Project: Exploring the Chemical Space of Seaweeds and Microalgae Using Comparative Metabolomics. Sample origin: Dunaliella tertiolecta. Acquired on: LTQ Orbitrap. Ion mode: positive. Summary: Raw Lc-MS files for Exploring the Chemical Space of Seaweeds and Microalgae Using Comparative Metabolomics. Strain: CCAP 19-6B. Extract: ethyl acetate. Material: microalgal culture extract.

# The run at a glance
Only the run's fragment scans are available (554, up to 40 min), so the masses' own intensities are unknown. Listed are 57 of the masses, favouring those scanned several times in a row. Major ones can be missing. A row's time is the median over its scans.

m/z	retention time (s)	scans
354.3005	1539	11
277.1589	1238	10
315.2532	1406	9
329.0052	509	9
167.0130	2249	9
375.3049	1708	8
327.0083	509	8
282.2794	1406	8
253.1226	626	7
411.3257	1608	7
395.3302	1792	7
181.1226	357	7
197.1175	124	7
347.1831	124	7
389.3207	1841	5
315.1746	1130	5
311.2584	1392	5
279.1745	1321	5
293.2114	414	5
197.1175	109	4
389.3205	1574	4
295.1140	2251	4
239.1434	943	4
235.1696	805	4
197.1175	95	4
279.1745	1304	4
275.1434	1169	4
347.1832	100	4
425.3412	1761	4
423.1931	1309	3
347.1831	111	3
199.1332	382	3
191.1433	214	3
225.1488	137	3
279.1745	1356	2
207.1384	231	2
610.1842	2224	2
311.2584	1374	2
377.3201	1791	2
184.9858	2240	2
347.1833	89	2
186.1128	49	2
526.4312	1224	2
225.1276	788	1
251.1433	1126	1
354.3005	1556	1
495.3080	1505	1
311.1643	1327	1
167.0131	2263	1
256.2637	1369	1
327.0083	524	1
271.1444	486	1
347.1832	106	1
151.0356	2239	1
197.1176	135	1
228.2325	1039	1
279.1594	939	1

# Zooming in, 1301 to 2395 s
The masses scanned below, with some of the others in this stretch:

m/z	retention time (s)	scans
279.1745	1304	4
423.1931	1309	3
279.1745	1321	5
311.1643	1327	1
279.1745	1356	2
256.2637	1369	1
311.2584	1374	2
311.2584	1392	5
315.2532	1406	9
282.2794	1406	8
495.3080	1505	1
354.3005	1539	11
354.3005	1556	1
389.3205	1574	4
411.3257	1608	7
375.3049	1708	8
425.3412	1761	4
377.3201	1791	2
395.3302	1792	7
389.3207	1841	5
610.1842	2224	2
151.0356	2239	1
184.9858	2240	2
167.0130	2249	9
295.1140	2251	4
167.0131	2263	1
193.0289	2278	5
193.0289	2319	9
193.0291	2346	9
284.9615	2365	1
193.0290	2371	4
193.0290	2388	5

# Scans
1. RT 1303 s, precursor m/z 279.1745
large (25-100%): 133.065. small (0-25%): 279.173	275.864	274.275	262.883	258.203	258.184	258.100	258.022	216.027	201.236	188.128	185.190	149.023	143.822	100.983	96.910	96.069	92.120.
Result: Candidate ion formulas, none certain: C20H23O+, score 0.17.

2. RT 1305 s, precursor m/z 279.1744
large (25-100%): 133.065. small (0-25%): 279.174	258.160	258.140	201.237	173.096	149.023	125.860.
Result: Candidate ion formulas, none certain: C20H23O+, score 0.88.

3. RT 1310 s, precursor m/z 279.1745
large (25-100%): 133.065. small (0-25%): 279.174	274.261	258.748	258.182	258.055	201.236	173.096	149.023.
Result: Candidate ion formulas, none certain: C20H23O+, score 0.89. Under C20H23O+: fragment formulas: 173.096 C12H13O+, 133.065 C9H9O+.

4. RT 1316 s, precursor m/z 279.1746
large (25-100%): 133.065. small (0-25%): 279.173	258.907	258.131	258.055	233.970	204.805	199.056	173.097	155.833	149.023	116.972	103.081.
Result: Candidate ion formulas, none certain: C20H23O+, score 0.36.

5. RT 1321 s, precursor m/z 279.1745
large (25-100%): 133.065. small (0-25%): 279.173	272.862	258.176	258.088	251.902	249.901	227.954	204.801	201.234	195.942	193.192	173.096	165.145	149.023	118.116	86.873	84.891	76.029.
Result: Candidate ion formulas, none certain: C20H23O+, score 0.30.

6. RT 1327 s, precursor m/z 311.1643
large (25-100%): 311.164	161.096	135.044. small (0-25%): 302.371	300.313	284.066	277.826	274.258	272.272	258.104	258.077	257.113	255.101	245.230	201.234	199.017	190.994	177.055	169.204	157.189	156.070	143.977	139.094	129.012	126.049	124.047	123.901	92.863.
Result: [M+H]+ of C20H22O3; best candidate, uncertain: Avobenzone, COc1ccc(C(=O)CC(=O)c2ccc(C(C)(C)C)cc2)cc1.
Assigned peaks:
- 135.044 = C8H7O2+
- 161.096 = C11H13O+
- 177.055 = C10H9O3+
- 255.101 = C16H15O3+ (C4H8 lost)
- 311.164 = C20H23O3+ precursor
Ranked candidates for C20H22O3 [M+H]+:
- Avobenzone, COc1ccc(C(=O)CC(=O)c2ccc(C(C)(C)C)cc2)cc1 0.62
- COc1ccc(C(O)=CC(=O)c2ccc(C(C)(C)C)cc2)cc1 0.04
- not listed 0.34

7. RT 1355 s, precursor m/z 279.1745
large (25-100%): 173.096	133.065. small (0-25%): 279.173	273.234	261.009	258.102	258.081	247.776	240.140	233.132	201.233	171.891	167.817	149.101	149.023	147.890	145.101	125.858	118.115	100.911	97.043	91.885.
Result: Candidate ion formulas, none certain: C20H23O+, score 0.64. Under C20H23O+: fragment formulas: 233.132 C18H17+, 173.096 C12H13O+, 145.101 C11H13+, 133.065 C9H9O+.

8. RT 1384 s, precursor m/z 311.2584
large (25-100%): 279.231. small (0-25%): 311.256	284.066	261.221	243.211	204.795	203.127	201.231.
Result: Ion C19H35O3+, likely [M+H]+ of C19H34O3; structure open.
Assigned peaks:
- 243.211 = C18H27+
- 261.221 = C18H29O+
- 279.231 = C18H31O2+ (CH4O lost)
- 311.256 = C19H35O3+ precursor

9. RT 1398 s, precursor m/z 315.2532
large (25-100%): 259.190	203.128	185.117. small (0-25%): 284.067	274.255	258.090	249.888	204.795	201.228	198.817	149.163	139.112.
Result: [M+H]+ of C18H34O4, probably Dibutyl sebacate, CCCCOC(=O)CCCCCCCCC(=O)OCCCC.
Assigned peaks:
- 139.112 = C9H15O+
- 185.117 = C10H17O3+
- 203.128 = C10H19O4+
- 259.190 = C14H27O4+ (C4H8 lost)
Ranked candidates for C18H34O4 [M+H]+:
- Dibutyl sebacate, CCCCOC(=O)CCCCCCCCC(=O)OCCCC 0.84
- not listed 0.16

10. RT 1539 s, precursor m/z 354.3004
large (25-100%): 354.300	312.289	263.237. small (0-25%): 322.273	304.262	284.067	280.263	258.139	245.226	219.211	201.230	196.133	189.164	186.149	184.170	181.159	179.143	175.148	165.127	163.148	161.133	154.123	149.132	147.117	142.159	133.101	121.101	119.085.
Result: The ion is C21H40NO3+. Class: Fatty Acyls.
Assigned peaks:
- 133.101 = C10H13+
- 142.159 = C9H20N+
- 147.117 = C11H15+
- 149.132 = C11H17+
- 154.123 = C9H16NO+
- 161.133 = C12H17+
- 163.148 = C12H19+
- 175.148 = C13H19+
- 179.143 = C12H19O+
- 184.170 = C11H22NO+
- 189.164 = C14H21+
- 245.226 = C18H29+
- 263.237 = C18H31O+ (C3H9NO2 lost)
- 280.263 = C18H34NO+ (C3H6O2 lost)
- 312.289 = C19H38NO2+ (C2H2O lost)
- 322.273 = C20H36NO2+ (CH4O lost)
- 354.300 = C21H40NO3+ precursor

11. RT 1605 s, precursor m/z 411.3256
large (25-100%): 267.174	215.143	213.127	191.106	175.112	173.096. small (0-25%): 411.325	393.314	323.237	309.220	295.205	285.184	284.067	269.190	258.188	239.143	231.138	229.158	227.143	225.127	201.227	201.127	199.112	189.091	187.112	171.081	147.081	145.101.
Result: Ion C28H43O2+, likely [M+H]+ of C28H42O2; structure open.
Assigned peaks:
- 145.101 = C11H13+
- 171.081 = C12H11O+
- 173.096 = C12H13O+
- 175.112 = C12H15O+
- 187.112 = C13H15O+
- 191.106 = C12H15O2+
- 201.127 = C14H17O+
- 213.127 = C15H17O+
- 215.143 = C15H19O+
- 225.127 = C16H17O+
- 227.143 = C16H19O+
- 229.158 = C16H21O+
- 231.138 = C15H19O2+
- 239.143 = C17H19O+
- 267.174 = C19H23O+
- 269.190 = C19H25O+
- 285.184 = C19H25O2+
- 295.205 = C21H27O+
- 323.237 = C23H31O+ (C5H12O lost)
- 393.314 = C28H41O+ (H2O lost)
- 411.325 = C28H43O2+ precursor
Ranked candidates:
- CC(C)C(C)C=CC(C)C1CCC2C3=C(CCC21C)C1(C)CCC(O)CC1=CC3=O as [M+H]+ 0.38
- Ergosterol peroxide, CC(C)C(C)C=CC(C)C1CCC2C1(C)CCC1C23C=CC2(CC(O)CCC12C)OO3 as [M+H-H2O]+ 0.04
- not listed 0.58

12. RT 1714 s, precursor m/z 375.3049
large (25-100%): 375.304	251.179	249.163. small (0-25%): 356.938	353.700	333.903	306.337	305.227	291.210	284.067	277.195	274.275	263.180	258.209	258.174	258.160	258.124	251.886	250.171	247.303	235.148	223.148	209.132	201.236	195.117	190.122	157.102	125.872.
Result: The ion is C28H39+.
Assigned peaks:
- 195.117 = C15H15+
- 209.132 = C16H17+
- 223.148 = C17H19+
- 235.148 = C18H19+
- 249.163 = C19H21+
- 250.171 = C19H22+•
- 251.179 = C19H23+
- 263.180 = C20H23+
- 277.195 = C21H25+ (C7H14 lost)
- 375.304 = C28H39+ precursor

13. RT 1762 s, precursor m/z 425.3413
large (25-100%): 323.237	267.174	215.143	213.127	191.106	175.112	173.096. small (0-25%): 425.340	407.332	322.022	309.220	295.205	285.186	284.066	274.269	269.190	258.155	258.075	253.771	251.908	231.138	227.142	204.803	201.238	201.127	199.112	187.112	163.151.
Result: The ion is C29H45O2+.
Assigned peaks:
- 173.096 = C12H13O+
- 175.112 = C12H15O+
- 187.112 = C13H15O+
- 191.106 = C12H15O2+
- 199.112 = C14H15O+
- 201.127 = C14H17O+
- 213.127 = C15H17O+
- 215.143 = C15H19O+
- 227.142 = C16H19O+
- 231.138 = C15H19O2+
- 267.174 = C19H23O+
- 269.190 = C19H25O+
- 285.186 = C19H25O2+
- 295.205 = C21H27O+
- 309.220 = C22H29O+
- 323.237 = C23H31O+
- 407.332 = C29H43O+ (H2O lost)
- 425.340 = C29H45O2+ precursor

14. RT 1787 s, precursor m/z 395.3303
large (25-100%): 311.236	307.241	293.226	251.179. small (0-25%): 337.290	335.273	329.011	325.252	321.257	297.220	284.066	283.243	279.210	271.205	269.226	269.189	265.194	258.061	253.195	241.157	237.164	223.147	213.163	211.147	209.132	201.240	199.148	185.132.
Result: Ion formula probably C28H43O+. This ion alone may not settle the call.
Assigned peaks:
- 185.132 = C14H17+
- 199.148 = C15H19+
- 209.132 = C16H17+
- 211.147 = C16H19+
- 213.163 = C16H21+
- 223.147 = C17H19+
- 237.164 = C18H21+
- 251.179 = C19H23+
- 253.195 = C19H25+
- 265.194 = C20H25+
- 269.189 = C19H25O+
- 269.226 = C20H29+
- 271.205 = C19H27O+
- 279.210 = C21H27+
- 283.243 = C21H31+
- 293.226 = C22H29+
- 307.241 = C23H31+ (C5H12O lost)
- 311.236 = C22H31O+ (C6H12 lost)
- 321.257 = C24H33+ (C4H10O lost)
- 325.252 = C23H33O+ (C5H10 lost)
- 335.273 = C25H35+ (C3H8O lost)
- 337.290 = C25H37+ (C3H6O lost)

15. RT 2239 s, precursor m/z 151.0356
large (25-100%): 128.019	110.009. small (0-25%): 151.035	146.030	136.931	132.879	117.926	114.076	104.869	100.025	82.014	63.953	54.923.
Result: Reads as magnesium adduct ion (MgC5H7N2O2+).

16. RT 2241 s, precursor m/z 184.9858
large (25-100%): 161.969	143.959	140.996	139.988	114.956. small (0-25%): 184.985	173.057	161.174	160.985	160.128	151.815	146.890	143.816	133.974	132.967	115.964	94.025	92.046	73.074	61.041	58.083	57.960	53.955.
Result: Likely inorganic or metal-containing ion.

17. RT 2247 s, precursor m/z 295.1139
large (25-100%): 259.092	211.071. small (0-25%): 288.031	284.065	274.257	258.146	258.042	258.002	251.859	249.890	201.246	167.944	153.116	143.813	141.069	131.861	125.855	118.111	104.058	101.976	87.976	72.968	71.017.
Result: Ion formula probably C10H19N2O8+. This scan alone may not settle the call.
Assigned peaks:
- 211.071 = C9H11N2O4+
- 259.092 = C10H15N2O6+ (2 H2O lost)

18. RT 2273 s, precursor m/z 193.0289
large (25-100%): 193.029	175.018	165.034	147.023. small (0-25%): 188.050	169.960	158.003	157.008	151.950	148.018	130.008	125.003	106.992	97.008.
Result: Mass differences fit H2O to 175.018, CO to 165.034, CH2O2 to 147.023.

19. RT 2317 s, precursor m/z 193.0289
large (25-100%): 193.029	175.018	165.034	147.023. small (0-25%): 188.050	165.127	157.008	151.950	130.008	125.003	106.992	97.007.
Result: Mass differences fit H2O to 175.018, CO to 165.034, CH2O2 to 147.023.

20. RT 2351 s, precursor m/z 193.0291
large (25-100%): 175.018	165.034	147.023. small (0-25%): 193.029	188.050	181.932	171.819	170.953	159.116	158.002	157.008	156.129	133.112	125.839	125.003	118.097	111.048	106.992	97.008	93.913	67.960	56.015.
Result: Mass differences fit H2O to 175.018, CO to 165.034, CH2O2 to 147.023.

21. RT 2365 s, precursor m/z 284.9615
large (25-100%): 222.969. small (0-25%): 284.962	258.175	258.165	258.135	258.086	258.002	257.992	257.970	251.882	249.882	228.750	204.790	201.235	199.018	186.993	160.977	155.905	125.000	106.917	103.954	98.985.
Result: The ion is C6H13Cl3O4P+. This scan alone may not settle the call.

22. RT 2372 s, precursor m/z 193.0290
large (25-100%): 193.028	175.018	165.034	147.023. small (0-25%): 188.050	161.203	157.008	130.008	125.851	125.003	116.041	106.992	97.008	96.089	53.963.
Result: Mass differences fit H2O to 175.018, CO to 165.034, CH2O2 to 147.023.

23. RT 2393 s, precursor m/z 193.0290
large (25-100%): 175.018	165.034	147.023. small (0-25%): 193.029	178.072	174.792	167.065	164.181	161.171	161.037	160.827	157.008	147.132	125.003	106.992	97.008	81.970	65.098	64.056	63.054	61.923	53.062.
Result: Mass differences fit H2O to 175.018, CO to 165.034, CH2O2 to 147.023.

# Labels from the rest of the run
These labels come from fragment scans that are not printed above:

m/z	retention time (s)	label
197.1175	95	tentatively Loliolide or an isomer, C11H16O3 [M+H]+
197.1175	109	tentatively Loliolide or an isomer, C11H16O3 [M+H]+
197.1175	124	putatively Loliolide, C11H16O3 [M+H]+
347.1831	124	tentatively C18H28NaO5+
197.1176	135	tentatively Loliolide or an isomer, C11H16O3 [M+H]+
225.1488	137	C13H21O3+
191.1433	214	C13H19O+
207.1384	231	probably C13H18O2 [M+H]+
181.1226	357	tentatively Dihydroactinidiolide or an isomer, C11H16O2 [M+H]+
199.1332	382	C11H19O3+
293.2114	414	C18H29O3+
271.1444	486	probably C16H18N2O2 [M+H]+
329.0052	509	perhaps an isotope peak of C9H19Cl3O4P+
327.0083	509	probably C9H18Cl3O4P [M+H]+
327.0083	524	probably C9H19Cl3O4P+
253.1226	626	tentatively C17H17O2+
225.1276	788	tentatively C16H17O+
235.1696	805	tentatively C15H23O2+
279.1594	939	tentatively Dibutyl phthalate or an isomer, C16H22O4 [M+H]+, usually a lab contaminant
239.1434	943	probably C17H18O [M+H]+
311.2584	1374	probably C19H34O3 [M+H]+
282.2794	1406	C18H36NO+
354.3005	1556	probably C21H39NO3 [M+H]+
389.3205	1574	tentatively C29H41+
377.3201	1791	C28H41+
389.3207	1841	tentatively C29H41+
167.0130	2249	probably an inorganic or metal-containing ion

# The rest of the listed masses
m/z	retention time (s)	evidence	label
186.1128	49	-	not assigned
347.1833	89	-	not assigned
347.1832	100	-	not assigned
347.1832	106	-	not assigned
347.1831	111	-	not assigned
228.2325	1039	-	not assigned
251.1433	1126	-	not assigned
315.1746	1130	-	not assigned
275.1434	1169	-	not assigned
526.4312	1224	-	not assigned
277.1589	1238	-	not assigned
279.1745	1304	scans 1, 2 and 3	not assigned
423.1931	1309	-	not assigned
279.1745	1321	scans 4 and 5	not assigned
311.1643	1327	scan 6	tentatively Avobenzone, C20H22O3 [M+H]+
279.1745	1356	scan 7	not assigned
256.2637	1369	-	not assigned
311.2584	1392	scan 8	probably C19H34O3 [M+H]+
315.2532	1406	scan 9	likely Dibutyl sebacate, C18H34O4 [M+H]+, usually a lab contaminant
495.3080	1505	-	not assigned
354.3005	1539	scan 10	C21H40NO3+
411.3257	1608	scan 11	probably C28H42O2 [M+H]+
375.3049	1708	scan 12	C28H39+
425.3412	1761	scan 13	C29H45O2+
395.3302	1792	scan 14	tentatively C28H43O+
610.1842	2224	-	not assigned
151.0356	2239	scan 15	probably a magnesium adduct ion
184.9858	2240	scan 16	probably an inorganic or metal-containing ion
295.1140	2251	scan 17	tentatively C10H19N2O8+
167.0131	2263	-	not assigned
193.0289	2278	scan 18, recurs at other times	not assigned (perhaps background, or a peak's tail)
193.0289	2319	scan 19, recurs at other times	not assigned (perhaps background, or a peak's tail)
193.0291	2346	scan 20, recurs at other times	not assigned (perhaps background, or a peak's tail)
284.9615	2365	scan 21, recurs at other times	probably C6H13Cl3O4P+ (perhaps background, or a peak's tail)
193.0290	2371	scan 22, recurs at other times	not assigned (perhaps background, or a peak's tail)
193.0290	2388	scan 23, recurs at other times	not assigned (perhaps background, or a peak's tail)